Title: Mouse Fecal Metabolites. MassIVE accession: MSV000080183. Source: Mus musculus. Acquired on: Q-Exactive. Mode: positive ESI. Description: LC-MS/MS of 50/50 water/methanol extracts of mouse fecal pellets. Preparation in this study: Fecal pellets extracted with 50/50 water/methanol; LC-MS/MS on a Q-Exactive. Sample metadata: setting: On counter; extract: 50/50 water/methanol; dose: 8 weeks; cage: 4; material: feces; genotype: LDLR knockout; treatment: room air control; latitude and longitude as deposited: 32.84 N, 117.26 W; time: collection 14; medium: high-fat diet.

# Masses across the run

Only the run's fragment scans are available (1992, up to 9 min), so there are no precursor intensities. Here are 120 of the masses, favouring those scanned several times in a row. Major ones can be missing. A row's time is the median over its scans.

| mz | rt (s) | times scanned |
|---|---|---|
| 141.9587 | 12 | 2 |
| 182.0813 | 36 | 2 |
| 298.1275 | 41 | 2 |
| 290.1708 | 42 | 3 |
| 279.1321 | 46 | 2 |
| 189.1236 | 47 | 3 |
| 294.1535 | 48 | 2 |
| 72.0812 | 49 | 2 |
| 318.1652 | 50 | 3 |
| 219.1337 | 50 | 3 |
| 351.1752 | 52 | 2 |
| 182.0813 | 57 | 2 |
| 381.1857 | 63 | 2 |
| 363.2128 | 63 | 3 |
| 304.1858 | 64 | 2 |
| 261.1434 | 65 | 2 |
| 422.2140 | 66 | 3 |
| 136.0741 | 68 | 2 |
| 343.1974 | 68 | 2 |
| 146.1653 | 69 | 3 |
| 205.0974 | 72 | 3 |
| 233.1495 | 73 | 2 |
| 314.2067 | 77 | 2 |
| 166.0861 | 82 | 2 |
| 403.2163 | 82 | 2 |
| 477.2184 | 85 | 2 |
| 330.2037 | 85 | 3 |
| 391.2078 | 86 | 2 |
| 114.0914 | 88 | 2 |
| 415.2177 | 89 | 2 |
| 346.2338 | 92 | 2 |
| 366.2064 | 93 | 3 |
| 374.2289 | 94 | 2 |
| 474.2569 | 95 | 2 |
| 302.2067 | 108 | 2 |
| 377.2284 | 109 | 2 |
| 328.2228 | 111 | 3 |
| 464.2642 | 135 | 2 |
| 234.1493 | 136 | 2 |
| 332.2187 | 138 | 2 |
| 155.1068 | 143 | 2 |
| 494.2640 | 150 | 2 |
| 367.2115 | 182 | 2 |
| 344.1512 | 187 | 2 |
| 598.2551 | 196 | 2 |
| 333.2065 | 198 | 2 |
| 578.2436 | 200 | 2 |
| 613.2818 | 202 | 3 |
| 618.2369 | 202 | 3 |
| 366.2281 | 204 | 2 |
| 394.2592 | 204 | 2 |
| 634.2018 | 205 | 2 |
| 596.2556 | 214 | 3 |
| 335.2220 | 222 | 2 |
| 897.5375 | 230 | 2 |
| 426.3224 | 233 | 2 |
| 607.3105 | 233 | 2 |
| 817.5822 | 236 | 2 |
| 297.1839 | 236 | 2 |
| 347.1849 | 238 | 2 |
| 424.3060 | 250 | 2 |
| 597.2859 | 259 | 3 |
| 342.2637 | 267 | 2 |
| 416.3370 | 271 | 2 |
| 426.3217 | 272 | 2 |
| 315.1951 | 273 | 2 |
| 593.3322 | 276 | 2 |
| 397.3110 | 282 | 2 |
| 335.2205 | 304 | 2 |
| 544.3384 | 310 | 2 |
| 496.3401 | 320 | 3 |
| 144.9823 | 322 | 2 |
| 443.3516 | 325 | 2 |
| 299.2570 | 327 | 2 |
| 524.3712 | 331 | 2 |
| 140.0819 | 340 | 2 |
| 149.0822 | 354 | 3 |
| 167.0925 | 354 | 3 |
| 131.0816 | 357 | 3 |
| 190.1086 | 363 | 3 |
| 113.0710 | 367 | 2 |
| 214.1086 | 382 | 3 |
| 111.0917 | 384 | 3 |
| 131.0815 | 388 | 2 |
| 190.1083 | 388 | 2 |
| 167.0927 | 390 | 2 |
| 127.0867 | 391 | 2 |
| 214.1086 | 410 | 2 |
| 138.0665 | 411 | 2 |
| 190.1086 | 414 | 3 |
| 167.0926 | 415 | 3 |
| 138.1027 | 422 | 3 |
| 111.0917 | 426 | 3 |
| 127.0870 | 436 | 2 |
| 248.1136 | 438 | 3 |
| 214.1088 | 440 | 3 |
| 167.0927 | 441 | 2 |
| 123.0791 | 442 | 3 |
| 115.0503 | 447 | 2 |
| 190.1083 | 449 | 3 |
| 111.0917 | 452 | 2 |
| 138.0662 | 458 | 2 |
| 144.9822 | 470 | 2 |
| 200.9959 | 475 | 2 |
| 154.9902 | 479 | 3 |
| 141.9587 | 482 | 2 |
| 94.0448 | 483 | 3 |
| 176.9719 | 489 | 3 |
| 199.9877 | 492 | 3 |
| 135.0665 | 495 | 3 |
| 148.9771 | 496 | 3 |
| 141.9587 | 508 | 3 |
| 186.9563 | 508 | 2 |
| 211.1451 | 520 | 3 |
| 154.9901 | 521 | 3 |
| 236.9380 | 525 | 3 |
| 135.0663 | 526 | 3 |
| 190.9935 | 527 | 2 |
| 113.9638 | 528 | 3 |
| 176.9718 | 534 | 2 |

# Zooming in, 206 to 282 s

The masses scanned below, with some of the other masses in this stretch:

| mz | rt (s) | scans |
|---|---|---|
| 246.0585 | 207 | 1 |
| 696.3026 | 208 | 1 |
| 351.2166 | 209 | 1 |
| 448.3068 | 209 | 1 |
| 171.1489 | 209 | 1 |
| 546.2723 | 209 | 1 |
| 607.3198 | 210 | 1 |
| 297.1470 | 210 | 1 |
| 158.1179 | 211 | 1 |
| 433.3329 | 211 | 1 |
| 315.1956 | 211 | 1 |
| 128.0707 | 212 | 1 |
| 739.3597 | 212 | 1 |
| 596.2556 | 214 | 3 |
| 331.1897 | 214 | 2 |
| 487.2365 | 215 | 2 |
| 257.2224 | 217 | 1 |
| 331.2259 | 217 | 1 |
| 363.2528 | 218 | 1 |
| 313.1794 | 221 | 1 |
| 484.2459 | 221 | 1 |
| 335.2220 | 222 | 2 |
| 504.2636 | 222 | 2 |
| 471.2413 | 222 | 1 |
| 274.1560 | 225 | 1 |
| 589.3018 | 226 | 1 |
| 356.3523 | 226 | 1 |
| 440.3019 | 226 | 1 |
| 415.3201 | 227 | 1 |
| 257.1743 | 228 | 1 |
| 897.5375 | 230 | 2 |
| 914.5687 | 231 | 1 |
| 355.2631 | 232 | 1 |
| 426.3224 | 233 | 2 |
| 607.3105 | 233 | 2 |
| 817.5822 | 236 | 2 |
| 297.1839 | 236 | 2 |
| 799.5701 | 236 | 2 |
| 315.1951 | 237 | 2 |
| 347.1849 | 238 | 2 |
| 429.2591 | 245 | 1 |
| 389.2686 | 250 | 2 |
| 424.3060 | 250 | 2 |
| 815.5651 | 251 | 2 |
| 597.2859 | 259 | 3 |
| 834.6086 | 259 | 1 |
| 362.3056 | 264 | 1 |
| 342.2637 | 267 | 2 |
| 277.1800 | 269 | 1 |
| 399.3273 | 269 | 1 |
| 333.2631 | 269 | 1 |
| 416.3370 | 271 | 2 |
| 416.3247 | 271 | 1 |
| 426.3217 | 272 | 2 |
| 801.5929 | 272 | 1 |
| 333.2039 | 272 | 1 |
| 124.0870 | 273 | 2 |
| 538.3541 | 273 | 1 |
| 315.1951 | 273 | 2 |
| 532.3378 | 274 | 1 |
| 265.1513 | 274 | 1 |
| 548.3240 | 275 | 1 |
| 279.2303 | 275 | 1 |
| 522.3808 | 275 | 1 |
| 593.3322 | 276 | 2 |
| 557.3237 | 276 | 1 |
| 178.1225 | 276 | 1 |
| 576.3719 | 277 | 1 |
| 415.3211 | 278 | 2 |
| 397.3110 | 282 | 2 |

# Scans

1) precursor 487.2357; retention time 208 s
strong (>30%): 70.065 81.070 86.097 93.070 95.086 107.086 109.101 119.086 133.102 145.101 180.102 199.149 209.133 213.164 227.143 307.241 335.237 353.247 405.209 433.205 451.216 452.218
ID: Neutral losses: 2 H2O to 451.216, 3 H2O to 433.205. Small ions: 145.101 C11H13+, 133.102 C10H13+, 119.086 C9H11+, 109.101 C8H13+, 107.086 C8H11+, 95.086 C7H11+, 93.070 C7H9+, 86.097 C5H12N+, 81.070 C6H9+, 70.065 C4H8N+. Commonly read as 86.097 (leucine or isoleucine immonium), 70.065 (proline immonium), though other structures fit.

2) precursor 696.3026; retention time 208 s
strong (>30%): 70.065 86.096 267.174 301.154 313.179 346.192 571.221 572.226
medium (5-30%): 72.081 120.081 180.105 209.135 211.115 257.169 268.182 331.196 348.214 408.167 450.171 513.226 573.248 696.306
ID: Best ion formula, uncertain: C35H46N5O8S+. A better scan would help confirm this.
Fragment ions:
696.306 C35H46N5O8S+ (precursor)
572.226 C33H34NO8+
571.221 C28H35N4O7S+
348.214 C15H30N3O6+
257.169 C13H25N2OS+
211.115 C12H19OS+
209.135 C13H21S+
180.105 C7H18NO2S+
120.081 C8H10N+
86.096 C5H12N+
72.081 C4H10N+
70.065 C4H8N+

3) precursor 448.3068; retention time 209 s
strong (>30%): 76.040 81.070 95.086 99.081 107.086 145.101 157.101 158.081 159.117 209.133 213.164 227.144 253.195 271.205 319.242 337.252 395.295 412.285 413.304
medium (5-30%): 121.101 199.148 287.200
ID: The ion is C26H42NO5+. A better scan would help confirm this.
Fragment ions:
412.285 C26H38NO3+ loss of 2 H2O
337.252 C24H33O+
319.242 C24H31+
287.200 C19H27O2+
271.205 C19H27O+
253.195 C19H25+
227.144 C16H19O+
213.164 C16H21+
209.133 C16H17+
199.148 C15H19+
159.117 C12H15+
158.081 C7H12NO3+
157.101 C12H13+
145.101 C11H13+
121.101 C9H13+
107.086 C8H11+
99.081 C6H11O+
95.086 C7H11+
81.070 C6H9+
76.040 C2H6NO2+

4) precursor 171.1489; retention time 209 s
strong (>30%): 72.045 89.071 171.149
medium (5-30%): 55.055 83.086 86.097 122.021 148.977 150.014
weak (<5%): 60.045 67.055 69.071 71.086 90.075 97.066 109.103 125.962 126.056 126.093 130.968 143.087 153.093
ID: Tentatively 3-Cyclohexyl-1,1-dimethylurea, CN(C)C(=O)NC1CCCCC1 (C9H18N2O, [M+H]+).
Structure candidates for C9H18N2O [M+H]+, most likely first:
0.62 3-Cyclohexyl-1,1-dimethylurea, CN(C)C(=O)NC1CCCCC1
0.38 not listed
Fragment ions:
171.149 C9H19N2O+ (precursor)
89.071 C3H9N2O+ loss of C6H10
86.097 C5H12N+ loss of C4H7NO
83.086 C6H11+ loss of C3H8N2O
72.045 C3H6NO+ loss of C6H13N
71.086 C5H11+
69.071 C5H9+
67.055 C5H7+
55.055 C4H7+

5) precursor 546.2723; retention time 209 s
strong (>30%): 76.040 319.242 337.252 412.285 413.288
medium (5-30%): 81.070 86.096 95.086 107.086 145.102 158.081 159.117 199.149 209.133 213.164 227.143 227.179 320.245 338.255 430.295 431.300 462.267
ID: [M+H]+ of C26H43NO9S; a weak lead is CC(CCC(=O)NCC(=O)O)C1CCC2C3C(O)CC4CC(OS(=O)(=O)O)CCC4(C)C3CC(O)C12C or something close to it.
Structure candidates for C26H43NO9S [M+H]+, most likely first:
0.20 CC(CCC(=O)NCC(=O)O)C1CCC2C3C(O)CC4CC(OS(=O)(=O)O)CCC4(C)C3CC(O)C12C
0.06 CC(CCC(=O)NCC(=O)O)C1CCC2C3C(OS(=O)(=O)O)CC4CC(O)CCC4(C)C3CC(O)C12C
0.74 not listed
Fragment ions:
412.285 C23H40O6+•
337.252 C24H33O+
319.242 C24H31+
227.179 C17H23+
227.143 C16H19O+
213.164 C16H21+
209.133 C16H17+
199.149 C15H19+
159.117 C12H15+
158.081 C7H12NO3+
145.102 C11H13+
107.086 C8H11+
95.086 C7H11+
86.096 C5H12N+
81.070 C6H9+
76.040 C2H6NO2+

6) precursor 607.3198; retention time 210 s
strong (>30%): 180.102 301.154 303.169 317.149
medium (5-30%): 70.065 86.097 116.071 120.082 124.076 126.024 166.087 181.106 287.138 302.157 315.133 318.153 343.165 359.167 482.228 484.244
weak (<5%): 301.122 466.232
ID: Small ions: 124.076 C7H10NO+, 116.071 C5H10NO2+, 86.097 C5H12N+, 70.065 C4H8N+. Commonly read as 86.097 (leucine or isoleucine immonium), though other structures fit.

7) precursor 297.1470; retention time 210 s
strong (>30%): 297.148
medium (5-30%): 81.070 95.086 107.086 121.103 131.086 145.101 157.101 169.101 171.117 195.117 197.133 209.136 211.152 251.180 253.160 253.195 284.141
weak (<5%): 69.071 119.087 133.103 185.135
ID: Small ions: 171.117 C13H15+, 169.101 C13H13+, 157.101 C12H13+, 145.101 C11H13+, 131.086 C10H11+, 107.086 C8H11+, 95.086 C7H11+, 81.070 C6H9+, 69.071 C5H9+.

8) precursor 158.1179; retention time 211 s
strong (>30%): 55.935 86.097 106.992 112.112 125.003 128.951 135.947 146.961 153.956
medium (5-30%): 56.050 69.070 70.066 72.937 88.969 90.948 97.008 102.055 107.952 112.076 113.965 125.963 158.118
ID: Likely formula C8H15NO2 ([M+H]+, ion C8H16NO2+). Much of the strong signal is not assigned to this ion.

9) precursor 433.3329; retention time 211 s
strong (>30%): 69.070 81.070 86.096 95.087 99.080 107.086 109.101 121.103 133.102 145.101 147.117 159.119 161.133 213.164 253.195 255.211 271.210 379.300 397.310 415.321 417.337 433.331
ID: Neutral losses: H2O to 415.321, 2 H2O to 397.310, 3 H2O to 379.300. Small ions: 161.133 C12H17+, 147.117 C11H15+, 145.101 C11H13+, 133.102 C10H13+, 109.101 C8H13+, 107.086 C8H11+, 95.087 C7H11+, 86.096 C5H12N+, 81.070 C6H9+, 69.070 C5H9+. Commonly read as 86.096 (leucine or isoleucine immonium), though other structures fit.

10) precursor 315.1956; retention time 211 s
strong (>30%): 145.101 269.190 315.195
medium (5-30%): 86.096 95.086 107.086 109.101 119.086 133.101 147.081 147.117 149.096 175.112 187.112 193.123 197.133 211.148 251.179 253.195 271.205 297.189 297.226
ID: Neutral losses: CO2 to 271.205, CH2O2 to 269.190, CH2O2 + H2O to 251.179. Small ions: 147.117 C11H15+, 145.101 C11H13+, 133.101 C10H13+, 119.086 C9H11+, 109.101 C8H13+, 107.086 C8H11+, 95.086 C7H11+, 86.096 C5H12N+. Commonly read as 86.096 (leucine or isoleucine immonium), though other structures fit.

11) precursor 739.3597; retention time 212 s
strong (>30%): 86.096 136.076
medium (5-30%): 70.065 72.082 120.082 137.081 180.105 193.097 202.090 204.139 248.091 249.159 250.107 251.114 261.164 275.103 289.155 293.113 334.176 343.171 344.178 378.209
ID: Small ions: 86.096 C5H12N+, 72.082 C4H10N+, 70.065 C4H8N+. Commonly read as 86.096 (leucine or isoleucine immonium), 70.065 (proline immonium), though other structures fit.

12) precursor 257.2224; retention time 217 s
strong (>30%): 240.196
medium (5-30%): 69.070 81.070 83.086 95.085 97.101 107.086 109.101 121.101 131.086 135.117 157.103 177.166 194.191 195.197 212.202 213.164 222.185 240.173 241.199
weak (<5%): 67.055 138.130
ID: Likely formula C14H28N2O2 ([M+H]+, ion C14H29N2O2+).
Structure candidates, most likely first:
0.44 tetradecanediamide, NC(=O)CCCCCCCCCCCCC(N)=O as [M+H]+
0.07 13-cyanotridecanoic acid, N#CCCCCCCCCCCCCC(=O)O as [M+NH4]+
0.49 not listed
Fragment ions:
240.196 C14H26NO2+ loss of NH3
222.185 C14H24NO+ loss of H2O + NH3
212.202 C13H26NO+ loss of CH3NO
194.191 C13H24N+ loss of CH5NO2
135.117 C10H15+
131.086 C10H11+
121.101 C9H13+
109.101 C8H13+
107.086 C8H11+
97.101 C7H13+
95.085 C7H11+
83.086 C6H11+
81.070 C6H9+
69.070 C5H9+
67.055 C5H7+

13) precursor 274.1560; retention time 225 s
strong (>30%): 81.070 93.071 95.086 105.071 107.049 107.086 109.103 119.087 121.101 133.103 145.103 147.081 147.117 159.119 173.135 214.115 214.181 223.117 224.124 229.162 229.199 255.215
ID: Small ions: 147.117 C11H15+, 121.101 C9H13+, 107.086 C8H11+, 95.086 C7H11+, 93.071 C7H9+, 81.070 C6H9+.

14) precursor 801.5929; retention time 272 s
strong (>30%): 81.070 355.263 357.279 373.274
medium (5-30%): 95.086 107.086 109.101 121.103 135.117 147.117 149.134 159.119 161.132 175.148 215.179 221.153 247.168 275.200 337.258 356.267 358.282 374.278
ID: Small ions: 161.132 C12H17+, 147.117 C11H15+, 135.117 C10H15+, 109.101 C8H13+, 107.086 C8H11+, 95.086 C7H11+, 81.070 C6H9+.

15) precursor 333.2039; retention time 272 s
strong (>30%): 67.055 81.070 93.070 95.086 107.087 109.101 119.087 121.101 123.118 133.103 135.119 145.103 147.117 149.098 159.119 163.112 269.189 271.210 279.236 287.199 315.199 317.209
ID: Neutral losses: CH2O2 to 287.199, CH2O2 + H2O to 269.189. Small ions: 147.117 C11H15+, 121.101 C9H13+, 109.101 C8H13+, 95.086 C7H11+, 93.070 C7H9+, 81.070 C6H9+, 67.055 C5H7+. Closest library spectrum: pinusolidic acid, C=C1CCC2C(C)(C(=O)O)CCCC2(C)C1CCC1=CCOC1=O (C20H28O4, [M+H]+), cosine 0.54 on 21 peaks; too weak to name it.

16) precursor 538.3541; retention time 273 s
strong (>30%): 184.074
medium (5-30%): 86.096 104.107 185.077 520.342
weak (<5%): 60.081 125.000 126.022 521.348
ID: Likely the lipid LPC 18:1;O (C26H52NO8P, [M+H]+).
Fragment ions:
520.342 C26H51NO7P+ loss of H2O
184.074 C5H15NO4P+
104.107 C5H14NO+
86.096 C5H12N+

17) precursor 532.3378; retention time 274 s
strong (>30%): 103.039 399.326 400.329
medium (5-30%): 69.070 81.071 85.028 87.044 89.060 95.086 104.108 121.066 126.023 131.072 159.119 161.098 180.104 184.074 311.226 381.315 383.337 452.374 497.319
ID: A weak lead: LPE 20:0, C25H52NO7P, [M+Na]+. The call may need more than this one scan.
Fragment ions:
452.374 C25H51NNaO4+ loss of HPO3
104.108 C5H14NO+
103.039 C4H7O3+
95.086 C7H11+
87.044 C4H7O2+
85.028 C4H5O2+
81.071 C6H9+
69.070 C5H9+

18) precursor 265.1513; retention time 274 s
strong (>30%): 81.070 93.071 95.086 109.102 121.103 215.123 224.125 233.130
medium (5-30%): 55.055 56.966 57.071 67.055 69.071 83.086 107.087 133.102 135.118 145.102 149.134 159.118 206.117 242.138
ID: Small ions: 95.086 C7H11+, 93.071 C7H9+, 83.086 C6H11+, 81.070 C6H9+, 69.071 C5H9+, 67.055 C5H7+, 57.071 C4H9+, 55.055 C4H7+.

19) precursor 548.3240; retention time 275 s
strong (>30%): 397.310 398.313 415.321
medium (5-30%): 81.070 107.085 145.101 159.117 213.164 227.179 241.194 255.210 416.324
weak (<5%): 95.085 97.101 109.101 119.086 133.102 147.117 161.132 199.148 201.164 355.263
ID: Likely formula C27H46O8S ([M+NH4]+, ion C27H50NO8S+).

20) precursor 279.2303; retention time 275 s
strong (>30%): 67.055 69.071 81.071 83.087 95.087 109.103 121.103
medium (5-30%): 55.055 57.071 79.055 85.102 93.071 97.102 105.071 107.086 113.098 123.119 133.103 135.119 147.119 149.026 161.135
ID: The ion is C18H31O2+. A better scan would help confirm this.

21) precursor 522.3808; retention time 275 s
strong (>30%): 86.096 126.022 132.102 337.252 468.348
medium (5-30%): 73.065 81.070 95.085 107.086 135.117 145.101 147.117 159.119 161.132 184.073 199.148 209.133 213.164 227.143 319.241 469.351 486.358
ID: Likely formula C30H51NO6 ([M+H]+, ion C30H52NO6+). Likely class: Steroids and steroid derivatives. A better scan would help confirm this.
Structure candidates for C30H51NO6 [M+H]+, most likely first:
0.16 CC(C)CC(NC(=O)CCC(C)C1CCC2C3C(O)C(O)C4CC(O)CCC4(C)C3CCC12C)C(=O)O (in silico)
0.84 not listed
Fragment ions:
486.358 C30H48NO4+ loss of 2 H2O
468.348 C30H46NO3+ loss of 3 H2O
227.143 C16H19O+
213.164 C16H21+
209.133 C16H17+
199.148 C15H19+
161.132 C12H17+
147.117 C11H15+
145.101 C11H13+
135.117 C10H15+
132.102 C6H14NO2+
107.086 C8H11+
95.085 C7H11+
86.096 C5H12N+
81.070 C6H9+
73.065 C4H9O+

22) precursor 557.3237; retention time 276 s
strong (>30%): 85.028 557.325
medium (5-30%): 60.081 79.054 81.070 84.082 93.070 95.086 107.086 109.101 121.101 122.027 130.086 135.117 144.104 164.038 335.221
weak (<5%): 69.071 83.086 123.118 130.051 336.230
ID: Small ions: 135.117 C10H15+, 121.101 C9H13+, 109.101 C8H13+, 107.086 C8H11+, 95.086 C7H11+, 93.070 C7H9+, 85.028 C4H5O2+, 84.082 C5H10N+, 81.070 C6H9+, 79.054 C6H7+, 60.081 C3H10N+. Commonly read as 85.028 (the acylcarnitine marker), though other structures fit.

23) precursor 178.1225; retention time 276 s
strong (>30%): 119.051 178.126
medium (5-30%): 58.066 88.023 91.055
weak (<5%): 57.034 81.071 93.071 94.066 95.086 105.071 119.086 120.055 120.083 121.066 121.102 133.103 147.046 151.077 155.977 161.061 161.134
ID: Small ions: 58.066 C3H8N+, 57.034 C3H5O+.

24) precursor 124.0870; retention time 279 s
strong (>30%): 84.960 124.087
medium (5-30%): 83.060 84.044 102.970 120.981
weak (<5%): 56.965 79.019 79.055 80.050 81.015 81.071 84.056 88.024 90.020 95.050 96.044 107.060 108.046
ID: Best ion formula, uncertain: C6H10N3+. The call may need more than this one scan.

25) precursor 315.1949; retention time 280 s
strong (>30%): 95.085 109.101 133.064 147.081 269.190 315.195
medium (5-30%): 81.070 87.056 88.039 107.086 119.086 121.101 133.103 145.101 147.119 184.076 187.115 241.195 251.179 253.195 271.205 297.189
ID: Neutral losses: CO2 to 271.205, CH2O2 to 269.190, CH2O2 + H2O to 251.179, C2H2O3 to 241.195. Small ions: 145.101 C11H13+, 121.101 C9H13+, 119.086 C9H11+, 109.101 C8H13+, 107.086 C8H11+, 95.085 C7H11+, 88.039 C3H6NO2+, 87.056 C3H7N2O+, 81.070 C6H9+.

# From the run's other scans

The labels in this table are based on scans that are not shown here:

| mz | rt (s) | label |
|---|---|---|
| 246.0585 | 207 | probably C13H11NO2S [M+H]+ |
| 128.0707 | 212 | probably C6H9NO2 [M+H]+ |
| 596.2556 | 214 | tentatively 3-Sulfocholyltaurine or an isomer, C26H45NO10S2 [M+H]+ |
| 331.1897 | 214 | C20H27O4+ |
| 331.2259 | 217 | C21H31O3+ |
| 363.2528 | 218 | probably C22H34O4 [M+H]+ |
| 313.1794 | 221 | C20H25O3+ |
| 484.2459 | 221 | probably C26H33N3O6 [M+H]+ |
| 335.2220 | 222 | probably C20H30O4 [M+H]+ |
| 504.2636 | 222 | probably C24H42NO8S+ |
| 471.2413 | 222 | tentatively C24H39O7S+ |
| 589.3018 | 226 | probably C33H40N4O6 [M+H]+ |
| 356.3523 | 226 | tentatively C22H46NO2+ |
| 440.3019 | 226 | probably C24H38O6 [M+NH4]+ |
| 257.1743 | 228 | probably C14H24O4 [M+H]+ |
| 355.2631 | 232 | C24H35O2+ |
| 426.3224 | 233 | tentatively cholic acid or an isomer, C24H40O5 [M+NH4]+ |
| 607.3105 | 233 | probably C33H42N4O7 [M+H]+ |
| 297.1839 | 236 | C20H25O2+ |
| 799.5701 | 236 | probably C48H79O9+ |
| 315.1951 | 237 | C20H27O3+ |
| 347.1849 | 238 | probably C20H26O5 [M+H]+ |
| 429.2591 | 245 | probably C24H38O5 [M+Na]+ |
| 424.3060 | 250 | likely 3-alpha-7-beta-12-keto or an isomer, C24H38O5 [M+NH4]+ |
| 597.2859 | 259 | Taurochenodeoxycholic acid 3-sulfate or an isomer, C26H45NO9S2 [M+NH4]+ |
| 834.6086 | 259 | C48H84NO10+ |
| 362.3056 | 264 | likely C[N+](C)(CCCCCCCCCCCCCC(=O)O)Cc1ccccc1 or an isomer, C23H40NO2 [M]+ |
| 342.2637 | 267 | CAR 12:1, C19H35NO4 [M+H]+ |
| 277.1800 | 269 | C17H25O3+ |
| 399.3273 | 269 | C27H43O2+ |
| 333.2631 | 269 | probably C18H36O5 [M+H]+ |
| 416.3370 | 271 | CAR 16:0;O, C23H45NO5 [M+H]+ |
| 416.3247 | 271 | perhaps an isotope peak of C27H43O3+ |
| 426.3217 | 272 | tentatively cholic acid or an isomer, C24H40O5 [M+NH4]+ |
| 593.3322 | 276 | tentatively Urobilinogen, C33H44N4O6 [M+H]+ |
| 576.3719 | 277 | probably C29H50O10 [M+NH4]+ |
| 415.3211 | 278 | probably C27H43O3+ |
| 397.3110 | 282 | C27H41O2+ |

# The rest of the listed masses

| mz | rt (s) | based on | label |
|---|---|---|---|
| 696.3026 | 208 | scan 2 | tentatively C35H46N5O8S+ |
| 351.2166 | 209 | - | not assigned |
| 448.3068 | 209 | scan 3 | probably C26H42NO5+ |
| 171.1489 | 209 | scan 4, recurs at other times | tentatively 3-Cyclohexyl-1,1-dimethylurea, C9H18N2O [M+H]+ (perhaps background, or a peak's tail) |
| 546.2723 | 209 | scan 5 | tentatively CC(CCC(=O)NCC(=O)O)C1CCC2C3C(O)CC4CC(OS(=O)(=O)O)CCC4(C)C3CC(O)C12C or an isomer, C26H43NO9S [M+H]+ |
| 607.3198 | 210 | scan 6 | not assigned |
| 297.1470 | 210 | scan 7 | not assigned |
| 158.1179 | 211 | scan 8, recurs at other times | probably C8H15NO2 [M+H]+ (the spectrum may be mixed) (perhaps background, or a peak's tail) |
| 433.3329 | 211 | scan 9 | not assigned |
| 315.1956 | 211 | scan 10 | not assigned |
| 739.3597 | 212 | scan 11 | not assigned |
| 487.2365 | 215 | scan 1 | not assigned |
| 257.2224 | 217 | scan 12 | probably C14H28N2O2 [M+H]+ |
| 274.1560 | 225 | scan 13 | not assigned |
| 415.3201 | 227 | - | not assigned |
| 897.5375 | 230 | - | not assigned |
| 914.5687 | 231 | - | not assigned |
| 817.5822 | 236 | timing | probably [2M+H]+ of the molecule that gives 426.3224 (tentatively cholic acid or an isomer) |
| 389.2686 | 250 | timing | probably [M+H-H2O]+ of the molecule that gives 424.3060 (likely 3-alpha-7-beta-12-keto or an isomer) |
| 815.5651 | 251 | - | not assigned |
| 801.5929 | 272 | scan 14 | not assigned |
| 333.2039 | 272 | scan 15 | not assigned |
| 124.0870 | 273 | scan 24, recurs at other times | tentatively C6H10N3+ (perhaps background, or a peak's tail) |
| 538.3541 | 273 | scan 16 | likely LPC 18:1;O, C26H52NO8P [M+H]+ |
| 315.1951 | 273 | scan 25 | not assigned |
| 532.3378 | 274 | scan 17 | tentatively LPE 20:0, C25H52NO7P [M+Na]+ |
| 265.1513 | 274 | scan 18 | not assigned |
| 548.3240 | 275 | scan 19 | probably C27H46O8S [M+NH4]+ |
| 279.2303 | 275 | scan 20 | probably C18H31O2+ |
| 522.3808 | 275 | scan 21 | probably C30H51NO6 [M+H]+ |
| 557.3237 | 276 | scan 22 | not assigned |
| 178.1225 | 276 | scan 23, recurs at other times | not assigned (perhaps background, or a peak's tail) |

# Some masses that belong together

- At 233 s, 2 masses probably come from one molecule, tentatively cholic acid or an isomer (C24H40O5): 426.3224 [M+NH4]+ and 817.5822 [2M+H]+.
- At 250 s, 2 masses probably come from one molecule, likely 3-alpha-7-beta-12-keto or an isomer (C24H38O5): 424.3060 [M+NH4]+ and 389.2686 [M+H-H2O]+.